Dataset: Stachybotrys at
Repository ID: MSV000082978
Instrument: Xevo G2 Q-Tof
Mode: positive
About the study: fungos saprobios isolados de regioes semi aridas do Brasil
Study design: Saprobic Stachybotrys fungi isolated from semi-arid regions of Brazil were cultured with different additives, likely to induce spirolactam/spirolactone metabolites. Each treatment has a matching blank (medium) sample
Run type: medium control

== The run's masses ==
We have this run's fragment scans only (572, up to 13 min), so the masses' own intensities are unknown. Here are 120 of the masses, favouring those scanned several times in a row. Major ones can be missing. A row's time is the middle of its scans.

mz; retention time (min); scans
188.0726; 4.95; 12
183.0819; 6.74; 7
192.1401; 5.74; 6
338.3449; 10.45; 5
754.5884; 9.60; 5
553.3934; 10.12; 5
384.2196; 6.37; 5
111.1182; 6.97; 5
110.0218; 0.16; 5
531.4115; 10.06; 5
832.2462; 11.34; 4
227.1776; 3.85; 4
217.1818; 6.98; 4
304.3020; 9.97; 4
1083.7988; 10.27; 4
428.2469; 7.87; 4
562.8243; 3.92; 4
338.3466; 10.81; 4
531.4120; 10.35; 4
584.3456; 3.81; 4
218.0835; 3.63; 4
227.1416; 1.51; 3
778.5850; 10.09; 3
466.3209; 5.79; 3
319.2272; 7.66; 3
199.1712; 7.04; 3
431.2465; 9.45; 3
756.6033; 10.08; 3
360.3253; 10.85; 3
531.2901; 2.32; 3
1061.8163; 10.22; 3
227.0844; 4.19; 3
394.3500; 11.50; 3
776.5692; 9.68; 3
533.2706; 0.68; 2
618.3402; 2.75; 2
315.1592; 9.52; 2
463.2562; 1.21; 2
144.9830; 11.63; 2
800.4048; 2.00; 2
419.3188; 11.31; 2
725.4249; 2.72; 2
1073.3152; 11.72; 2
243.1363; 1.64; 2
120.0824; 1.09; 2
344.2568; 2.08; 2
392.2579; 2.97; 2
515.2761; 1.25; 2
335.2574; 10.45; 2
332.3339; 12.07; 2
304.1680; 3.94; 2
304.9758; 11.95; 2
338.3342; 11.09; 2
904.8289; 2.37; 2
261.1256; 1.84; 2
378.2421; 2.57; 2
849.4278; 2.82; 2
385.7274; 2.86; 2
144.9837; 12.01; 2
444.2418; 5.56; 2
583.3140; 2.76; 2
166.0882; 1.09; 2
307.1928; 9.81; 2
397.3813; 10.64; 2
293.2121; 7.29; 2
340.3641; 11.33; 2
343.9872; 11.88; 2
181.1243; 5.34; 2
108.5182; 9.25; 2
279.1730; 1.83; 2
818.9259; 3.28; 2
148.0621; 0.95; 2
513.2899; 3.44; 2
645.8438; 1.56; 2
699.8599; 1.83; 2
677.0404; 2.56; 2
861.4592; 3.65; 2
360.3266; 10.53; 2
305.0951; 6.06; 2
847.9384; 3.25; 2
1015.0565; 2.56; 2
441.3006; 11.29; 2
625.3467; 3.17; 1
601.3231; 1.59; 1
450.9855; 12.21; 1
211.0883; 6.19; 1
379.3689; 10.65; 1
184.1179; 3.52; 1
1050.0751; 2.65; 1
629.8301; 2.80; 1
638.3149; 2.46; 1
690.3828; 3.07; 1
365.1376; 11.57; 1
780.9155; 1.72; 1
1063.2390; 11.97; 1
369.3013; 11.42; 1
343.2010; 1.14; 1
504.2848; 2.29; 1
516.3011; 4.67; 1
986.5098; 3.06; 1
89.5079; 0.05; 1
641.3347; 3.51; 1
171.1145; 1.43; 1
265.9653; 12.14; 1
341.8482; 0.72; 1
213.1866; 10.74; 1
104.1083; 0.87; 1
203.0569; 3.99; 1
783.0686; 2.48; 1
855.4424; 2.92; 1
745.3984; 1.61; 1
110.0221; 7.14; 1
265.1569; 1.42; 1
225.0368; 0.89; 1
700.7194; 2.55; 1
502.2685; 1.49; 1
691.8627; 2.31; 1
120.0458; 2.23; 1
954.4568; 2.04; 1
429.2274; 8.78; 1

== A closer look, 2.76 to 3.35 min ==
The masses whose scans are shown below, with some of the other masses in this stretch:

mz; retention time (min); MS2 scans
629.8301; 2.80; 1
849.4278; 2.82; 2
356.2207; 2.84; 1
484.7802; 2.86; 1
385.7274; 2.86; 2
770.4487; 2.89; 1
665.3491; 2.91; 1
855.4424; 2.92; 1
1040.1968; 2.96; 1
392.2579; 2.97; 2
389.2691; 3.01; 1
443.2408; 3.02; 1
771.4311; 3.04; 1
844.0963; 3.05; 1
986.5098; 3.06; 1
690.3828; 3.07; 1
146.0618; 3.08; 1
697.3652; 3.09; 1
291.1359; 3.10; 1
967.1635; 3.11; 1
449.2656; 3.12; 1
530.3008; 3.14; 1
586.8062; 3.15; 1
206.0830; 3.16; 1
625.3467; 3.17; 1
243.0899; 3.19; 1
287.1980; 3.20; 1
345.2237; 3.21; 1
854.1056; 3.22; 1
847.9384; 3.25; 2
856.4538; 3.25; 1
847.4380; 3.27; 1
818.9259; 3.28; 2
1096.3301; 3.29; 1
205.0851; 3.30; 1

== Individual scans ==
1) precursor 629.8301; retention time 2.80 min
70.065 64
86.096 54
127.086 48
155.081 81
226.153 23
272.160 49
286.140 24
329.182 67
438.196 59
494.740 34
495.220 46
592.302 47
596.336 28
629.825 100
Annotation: Low-mass fragments fit 86.096 C5H12N+, 70.065 C4H8N+. Possible markers: 86.096 (leucine or isoleucine immonium), 70.065 (proline immonium).

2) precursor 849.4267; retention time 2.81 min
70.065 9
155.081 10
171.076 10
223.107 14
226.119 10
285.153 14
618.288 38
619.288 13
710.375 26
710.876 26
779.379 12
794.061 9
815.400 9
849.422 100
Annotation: Low-mass fragments fit 70.065 C4H8N+. Possible markers: 70.065 (proline immonium).

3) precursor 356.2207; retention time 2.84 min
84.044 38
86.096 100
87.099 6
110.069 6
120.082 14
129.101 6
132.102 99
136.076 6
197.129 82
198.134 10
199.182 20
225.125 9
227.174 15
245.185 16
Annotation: Composition C17H30N3O5+; not identified further.
Assigned peaks: 84.044 = C4H6NO+; 86.096 = C5H12N+; 129.101 = C6H13N2O+; 132.102 = C6H14NO2+; 197.129 = C10H17N2O2+ (C7H13NO3 lost); 227.174 = C12H23N2O2+ (C5H7NO3 lost); 245.185 = C12H25N2O3+ (C5H5NO2 lost)

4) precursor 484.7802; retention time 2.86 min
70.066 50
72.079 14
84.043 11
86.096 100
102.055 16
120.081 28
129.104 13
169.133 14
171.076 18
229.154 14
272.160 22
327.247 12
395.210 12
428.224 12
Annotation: Low-mass fragments fit 102.055 C4H8NO2+, 86.096 C5H12N+, 70.066 C4H8N+. Possible markers: 86.096 (leucine or isoleucine immonium), 70.066 (proline immonium).

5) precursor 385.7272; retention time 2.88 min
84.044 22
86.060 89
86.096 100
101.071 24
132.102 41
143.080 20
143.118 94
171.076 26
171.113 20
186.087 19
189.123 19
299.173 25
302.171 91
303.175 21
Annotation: Low-mass fragments fit 101.071 C4H9N2O+, 86.096 C5H12N+, 86.060 C4H8NO+, 84.044 C4H6NO+. Possible markers: 86.096 (leucine or isoleucine immonium), 84.044 (glutamate or glutamine fragment).

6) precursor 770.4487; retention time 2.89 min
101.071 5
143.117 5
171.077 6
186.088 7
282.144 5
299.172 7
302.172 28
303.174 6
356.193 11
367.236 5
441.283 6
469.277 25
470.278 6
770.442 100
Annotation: Low-mass fragments fit 101.071 C4H9N2O+.

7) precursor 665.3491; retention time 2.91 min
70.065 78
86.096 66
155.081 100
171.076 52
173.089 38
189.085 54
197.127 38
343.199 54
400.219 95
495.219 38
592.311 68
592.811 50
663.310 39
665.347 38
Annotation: Low-mass fragments fit 86.096 C5H12N+, 70.065 C4H8N+. Possible markers: 86.096 (leucine or isoleucine immonium), 70.065 (proline immonium).

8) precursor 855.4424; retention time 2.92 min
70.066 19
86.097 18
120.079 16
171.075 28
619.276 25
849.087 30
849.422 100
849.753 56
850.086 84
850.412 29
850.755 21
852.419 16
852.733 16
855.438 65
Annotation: Low-mass fragments fit 171.075 C7H11N2O3+, 86.097 C5H12N+, 70.066 C4H8N+. Possible markers: 86.097 (leucine or isoleucine immonium), 70.066 (proline immonium).

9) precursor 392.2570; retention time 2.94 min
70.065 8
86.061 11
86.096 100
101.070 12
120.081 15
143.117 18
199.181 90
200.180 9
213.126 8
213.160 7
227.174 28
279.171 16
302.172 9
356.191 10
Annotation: Ion C21H34N3O4+, likely [M+H]+ of C21H33N3O4; structure open. Class: Polypeptides.
Ranked candidates for C21H33N3O4 [M+H]+: Leu-Leu-Phe, CC(C)CC(N)C(=O)NC(CC(C)C)C(=O)NC(Cc1ccccc1)C(=O)O (0.06); Leu-Ile-Phe, CCC(C)C(NC(=O)C(N)CC(C)C)C(=O)NC(Cc1ccccc1)C(=O)O (0.05); none of these (0.89)
Assigned peaks: 70.065 = C4H8N+; 86.096 = C5H12N+; 101.070 = C4H9N2O+; 120.081 = C8H10N+; 143.117 = C7H15N2O+; 199.181 = C11H23N2O+ (C10H11NO3 lost); 213.126 = C15H17O+ (C6H17N3O3 lost); 213.160 = C11H21N2O2+ (C10H13NO2 lost); 227.174 = C12H23N2O2+ (C9H11NO2 lost); 279.171 = C15H23N2O3+ (C6H11NO lost); 302.172 = C18H24NO3+ (C3H10N2O lost)

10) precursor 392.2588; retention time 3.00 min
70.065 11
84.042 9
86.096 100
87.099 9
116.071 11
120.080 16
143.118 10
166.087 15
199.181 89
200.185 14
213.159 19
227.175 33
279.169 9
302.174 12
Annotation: Ion C21H34N3O4+, likely [M+H]+ of C21H33N3O4; structure open.
Ranked candidates for C21H33N3O4 [M+H]+: Leu-Leu-Phe, CC(C)CC(N)C(=O)NC(CC(C)C)C(=O)NC(Cc1ccccc1)C(=O)O (0.06); Leu-Ile-Phe, CCC(C)C(NC(=O)C(N)CC(C)C)C(=O)NC(Cc1ccccc1)C(=O)O (0.05); none of these (0.89)
Assigned peaks: 70.065 = C4H8N+; 86.096 = C5H12N+; 116.071 = C5H10NO2+; 120.080 = C8H10N+; 143.118 = C7H15N2O+; 199.181 = C11H23N2O+ (C10H11NO3 lost); 213.159 = C11H21N2O2+ (C10H13NO2 lost); 227.175 = C12H23N2O2+ (C9H11NO2 lost); 279.169 = C15H23N2O3+ (C6H11NO lost); 302.174 = C18H24NO3+ (C3H10N2O lost)

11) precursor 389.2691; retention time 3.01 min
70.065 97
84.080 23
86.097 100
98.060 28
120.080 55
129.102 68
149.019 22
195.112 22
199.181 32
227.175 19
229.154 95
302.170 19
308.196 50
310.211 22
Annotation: Formula candidates: C19H37N2O6+ 0.22. Low-mass fragments fit 120.080 C8H10N+, 98.060 C5H8NO+, 86.097 C5H12N+, 84.080 C5H10N+, 70.065 C4H8N+. Possible markers: 120.080 (phenylalanine immonium), 86.097 (leucine or isoleucine immonium), 84.080 (lysine or pipecolate immonium).

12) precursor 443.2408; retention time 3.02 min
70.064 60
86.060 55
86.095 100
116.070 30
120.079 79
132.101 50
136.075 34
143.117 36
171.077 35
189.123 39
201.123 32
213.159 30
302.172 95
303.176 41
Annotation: Formula candidates: C25H35N2O3S+ 0.21. Low-mass fragments fit 116.070 C5H10NO2+, 86.095 C5H12N+, 86.060 C4H8NO+, 70.064 C4H8N+. Possible markers: 86.095 (leucine or isoleucine immonium), 70.064 (proline immonium).

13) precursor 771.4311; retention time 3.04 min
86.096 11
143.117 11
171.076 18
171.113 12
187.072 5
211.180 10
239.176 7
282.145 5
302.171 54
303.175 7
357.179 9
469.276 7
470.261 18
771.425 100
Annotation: Low-mass fragments fit 86.096 C5H12N+. Possible markers: 86.096 (leucine or isoleucine immonium).

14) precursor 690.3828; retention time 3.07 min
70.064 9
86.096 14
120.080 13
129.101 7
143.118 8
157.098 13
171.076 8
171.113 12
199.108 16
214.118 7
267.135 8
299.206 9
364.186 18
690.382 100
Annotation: Low-mass fragments fit 120.080 C8H10N+, 86.096 C5H12N+, 70.064 C4H8N+. Possible markers: 120.080 (phenylalanine immonium), 86.096 (leucine or isoleucine immonium), 70.064 (proline immonium).

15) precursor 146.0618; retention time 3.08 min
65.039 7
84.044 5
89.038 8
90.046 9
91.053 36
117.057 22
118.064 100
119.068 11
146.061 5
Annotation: Composition C9H8NO+; not identified further.
Assigned peaks: 65.039 = C5H5+ (C4H3NO lost); 89.038 = C7H5+ (C2H3NO lost); 91.053 = C7H7+ (C2HNO lost); 117.057 = C8H7N+•; 118.064 = C8H8N+ (CO lost); 146.061 = precursor

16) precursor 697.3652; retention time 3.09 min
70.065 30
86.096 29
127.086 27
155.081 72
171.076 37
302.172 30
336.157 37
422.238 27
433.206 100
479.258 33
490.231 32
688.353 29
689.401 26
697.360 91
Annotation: Low-mass fragments fit 86.096 C5H12N+, 70.065 C4H8N+. Possible markers: 86.096 (leucine or isoleucine immonium), 70.065 (proline immonium).

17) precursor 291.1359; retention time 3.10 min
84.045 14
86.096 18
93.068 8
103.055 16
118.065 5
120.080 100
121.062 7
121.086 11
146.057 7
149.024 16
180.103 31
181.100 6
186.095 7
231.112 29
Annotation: Ion C15H19N2O4+, likely [M+H]+ of C15H18N2O4; structure open.
Assigned peaks: 84.045 = C4H6NO+; 86.096 = C5H12N+; 103.055 = C8H7+ (C7H12N2O4 lost); 118.065 = C8H8N+ (C7H11NO4 lost); 120.080 = C8H10N+ (C7H9NO4 lost); 181.100 = C14H13+ (CH6N2O4 lost); 231.112 = C13H15N2O2+ (C2H4O2 lost)

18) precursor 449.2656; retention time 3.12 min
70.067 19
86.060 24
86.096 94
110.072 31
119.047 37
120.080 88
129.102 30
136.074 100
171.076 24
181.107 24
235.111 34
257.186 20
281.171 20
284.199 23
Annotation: Low-mass fragments fit 120.080 C8H10N+, 86.096 C5H12N+, 86.060 C4H8NO+. Possible markers: 120.080 (phenylalanine immonium), 86.096 (leucine or isoleucine immonium).

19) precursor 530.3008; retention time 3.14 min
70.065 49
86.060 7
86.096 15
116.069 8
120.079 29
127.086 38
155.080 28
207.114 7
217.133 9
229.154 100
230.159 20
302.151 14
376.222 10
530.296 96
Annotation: Ion C27H40N5O6+, likely [M+H]+ of C27H39N5O6; structure open. Class: Polypeptides.
Ranked candidates for C27H39N5O6 [M+H]+: CCC(C)C(NC(=O)C1CCCN1C(=O)C(Cc1ccccc1)NC(=O)C1CCCN1C(=O)CN)C(=O)O (0.49); CC(C)CC(NC(=O)C1CCCN1C(=O)C(Cc1ccccc1)NC(=O)C1CCCN1C(=O)CN)C(=O)O (0.21); none of these (0.30)
Assigned peaks: 70.065 = C4H8N+; 86.060 = C4H8NO+; 86.096 = C5H12N+; 120.079 = C8H10N+; 127.086 = C6H11N2O+; 155.080 = C7H11N2O2+; 217.133 = C13H17N2O+; 229.154 = C11H21N2O3+; 302.151 = C18H22O4+•; 376.222 = C20H30N3O4+ (C7H10N2O2 lost); 530.296 = precursor

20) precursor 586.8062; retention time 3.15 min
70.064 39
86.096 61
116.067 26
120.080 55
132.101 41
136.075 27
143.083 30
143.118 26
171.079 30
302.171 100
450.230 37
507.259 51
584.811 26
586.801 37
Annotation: Low-mass fragments fit 143.118 C7H15N2O+, 120.080 C8H10N+, 86.096 C5H12N+, 70.064 C4H8N+. Possible markers: 120.080 (phenylalanine immonium), 86.096 (leucine or isoleucine immonium), 70.064 (proline immonium).

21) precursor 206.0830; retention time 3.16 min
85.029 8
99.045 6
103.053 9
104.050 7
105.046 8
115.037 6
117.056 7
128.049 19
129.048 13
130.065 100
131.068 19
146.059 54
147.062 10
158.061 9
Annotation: Ion C11H12NO3+, likely [M+H]+ of C11H11NO3; structure open.
Ranked candidates for C11H11NO3 [M+H]+: COOC(=O)Cc1c[nH]c2ccccc12 (in silico) (0.14); Indolelactic acid, O=C(O)C(O)Cc1c[nH]c2ccccc12 (0.10); none of these (0.76)
Assigned peaks: 85.029 = C4H5O2+ (C7H7NO lost); 103.053 = C8H7+ (C3H5NO3 lost); 104.050 = C7H6N+ (C4H6O3 lost); 128.049 = C9H6N+ (C2H6O3 lost); 130.065 = C9H8N+ (C2H4O3 lost); 146.059 = C9H8NO+ (C2H4O2 lost)

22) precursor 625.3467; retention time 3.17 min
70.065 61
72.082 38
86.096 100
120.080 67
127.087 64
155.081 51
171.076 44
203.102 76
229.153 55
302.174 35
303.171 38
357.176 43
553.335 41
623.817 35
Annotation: Low-mass fragments fit 127.087 C6H11N2O+, 120.080 C8H10N+, 86.096 C5H12N+, 70.065 C4H8N+. Possible markers: 120.080 (phenylalanine immonium), 86.096 (leucine or isoleucine immonium), 70.065 (proline immonium).

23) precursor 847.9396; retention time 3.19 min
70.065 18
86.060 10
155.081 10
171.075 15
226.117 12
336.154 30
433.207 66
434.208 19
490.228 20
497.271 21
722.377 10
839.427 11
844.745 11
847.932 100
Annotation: Low-mass fragments fit 171.075 C7H11N2O3+, 86.060 C4H8NO+, 70.065 C4H8N+. Possible markers: 70.065 (proline immonium).

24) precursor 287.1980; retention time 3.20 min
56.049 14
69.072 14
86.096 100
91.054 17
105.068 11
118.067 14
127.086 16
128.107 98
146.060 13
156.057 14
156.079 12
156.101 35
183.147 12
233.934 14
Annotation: Formula candidates: C14H27N2O4+ 0.66. The first would be C14H26N2O4 as [M+H]+. Assuming C14H27N2O4+: assigned product ions: 156.101 C8H14NO2+, 146.060 C9H8NO+, 128.107 C7H14NO+, 127.086 C6H11N2O+, 105.068 C8H9+, 91.054 C7H7+, 86.096 C5H12N+, 56.049 C3H6N+.

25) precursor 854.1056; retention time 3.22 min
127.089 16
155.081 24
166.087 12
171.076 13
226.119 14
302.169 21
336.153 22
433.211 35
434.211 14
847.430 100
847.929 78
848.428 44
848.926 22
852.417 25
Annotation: Low-mass fragments fit 166.087 C9H12NO2+.

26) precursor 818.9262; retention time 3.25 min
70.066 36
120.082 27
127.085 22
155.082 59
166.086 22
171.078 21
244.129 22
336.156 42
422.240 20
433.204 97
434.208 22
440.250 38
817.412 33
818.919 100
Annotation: Low-mass fragments fit 70.066 C4H8N+. Possible markers: 70.066 (proline immonium).

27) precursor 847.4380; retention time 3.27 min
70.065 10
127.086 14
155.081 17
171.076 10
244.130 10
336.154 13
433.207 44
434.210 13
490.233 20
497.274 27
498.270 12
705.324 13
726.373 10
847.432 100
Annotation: Low-mass fragments fit 70.065 C4H8N+. Possible markers: 70.065 (proline immonium).

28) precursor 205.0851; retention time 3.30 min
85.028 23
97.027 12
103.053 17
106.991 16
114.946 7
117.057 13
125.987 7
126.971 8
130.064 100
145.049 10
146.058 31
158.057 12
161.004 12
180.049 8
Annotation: Ion formula probably C10H14NaO3+. Another ion of the same compound would help confirm this. Much of the strong signal is not assigned to this ion.

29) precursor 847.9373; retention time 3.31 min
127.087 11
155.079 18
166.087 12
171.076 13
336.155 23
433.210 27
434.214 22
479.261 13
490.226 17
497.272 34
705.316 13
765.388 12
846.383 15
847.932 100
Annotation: Low-mass fragments fit 166.087 C9H12NO2+, 127.087 C6H11N2O+.

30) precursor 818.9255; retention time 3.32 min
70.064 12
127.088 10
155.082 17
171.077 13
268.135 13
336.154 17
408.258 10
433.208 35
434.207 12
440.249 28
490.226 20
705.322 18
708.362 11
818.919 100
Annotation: Low-mass fragments fit 70.064 C4H8N+. Possible markers: 70.064 (proline immonium).

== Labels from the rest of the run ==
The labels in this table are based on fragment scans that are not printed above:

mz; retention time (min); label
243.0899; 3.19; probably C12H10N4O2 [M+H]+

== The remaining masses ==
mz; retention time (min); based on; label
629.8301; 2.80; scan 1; unknown
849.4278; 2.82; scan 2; unknown
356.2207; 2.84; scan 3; C17H30N3O5+
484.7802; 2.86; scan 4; unknown
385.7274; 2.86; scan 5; unknown
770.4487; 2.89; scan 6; unknown
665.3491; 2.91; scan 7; unknown
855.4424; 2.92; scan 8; unknown
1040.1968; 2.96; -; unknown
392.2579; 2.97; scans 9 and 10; probably C21H33N3O4 [M+H]+
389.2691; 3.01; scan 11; unknown
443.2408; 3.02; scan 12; unknown
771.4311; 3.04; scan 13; unknown
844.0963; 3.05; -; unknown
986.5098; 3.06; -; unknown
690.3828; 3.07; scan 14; unknown
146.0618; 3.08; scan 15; C9H8NO+
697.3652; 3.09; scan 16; unknown
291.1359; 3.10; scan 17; probably C15H18N2O4 [M+H]+
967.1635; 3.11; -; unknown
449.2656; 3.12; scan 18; unknown
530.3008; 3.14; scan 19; probably C27H39N5O6 [M+H]+
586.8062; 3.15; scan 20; unknown
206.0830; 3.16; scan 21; probably C11H11NO3 [M+H]+
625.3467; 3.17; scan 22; unknown
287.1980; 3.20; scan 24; unknown
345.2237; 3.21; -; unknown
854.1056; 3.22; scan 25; unknown
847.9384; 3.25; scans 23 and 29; unknown
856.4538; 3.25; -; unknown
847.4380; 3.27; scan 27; unknown
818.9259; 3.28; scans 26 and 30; unknown
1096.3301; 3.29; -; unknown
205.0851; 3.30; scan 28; tentatively C10H14NaO3+ (the spectrum may be mixed)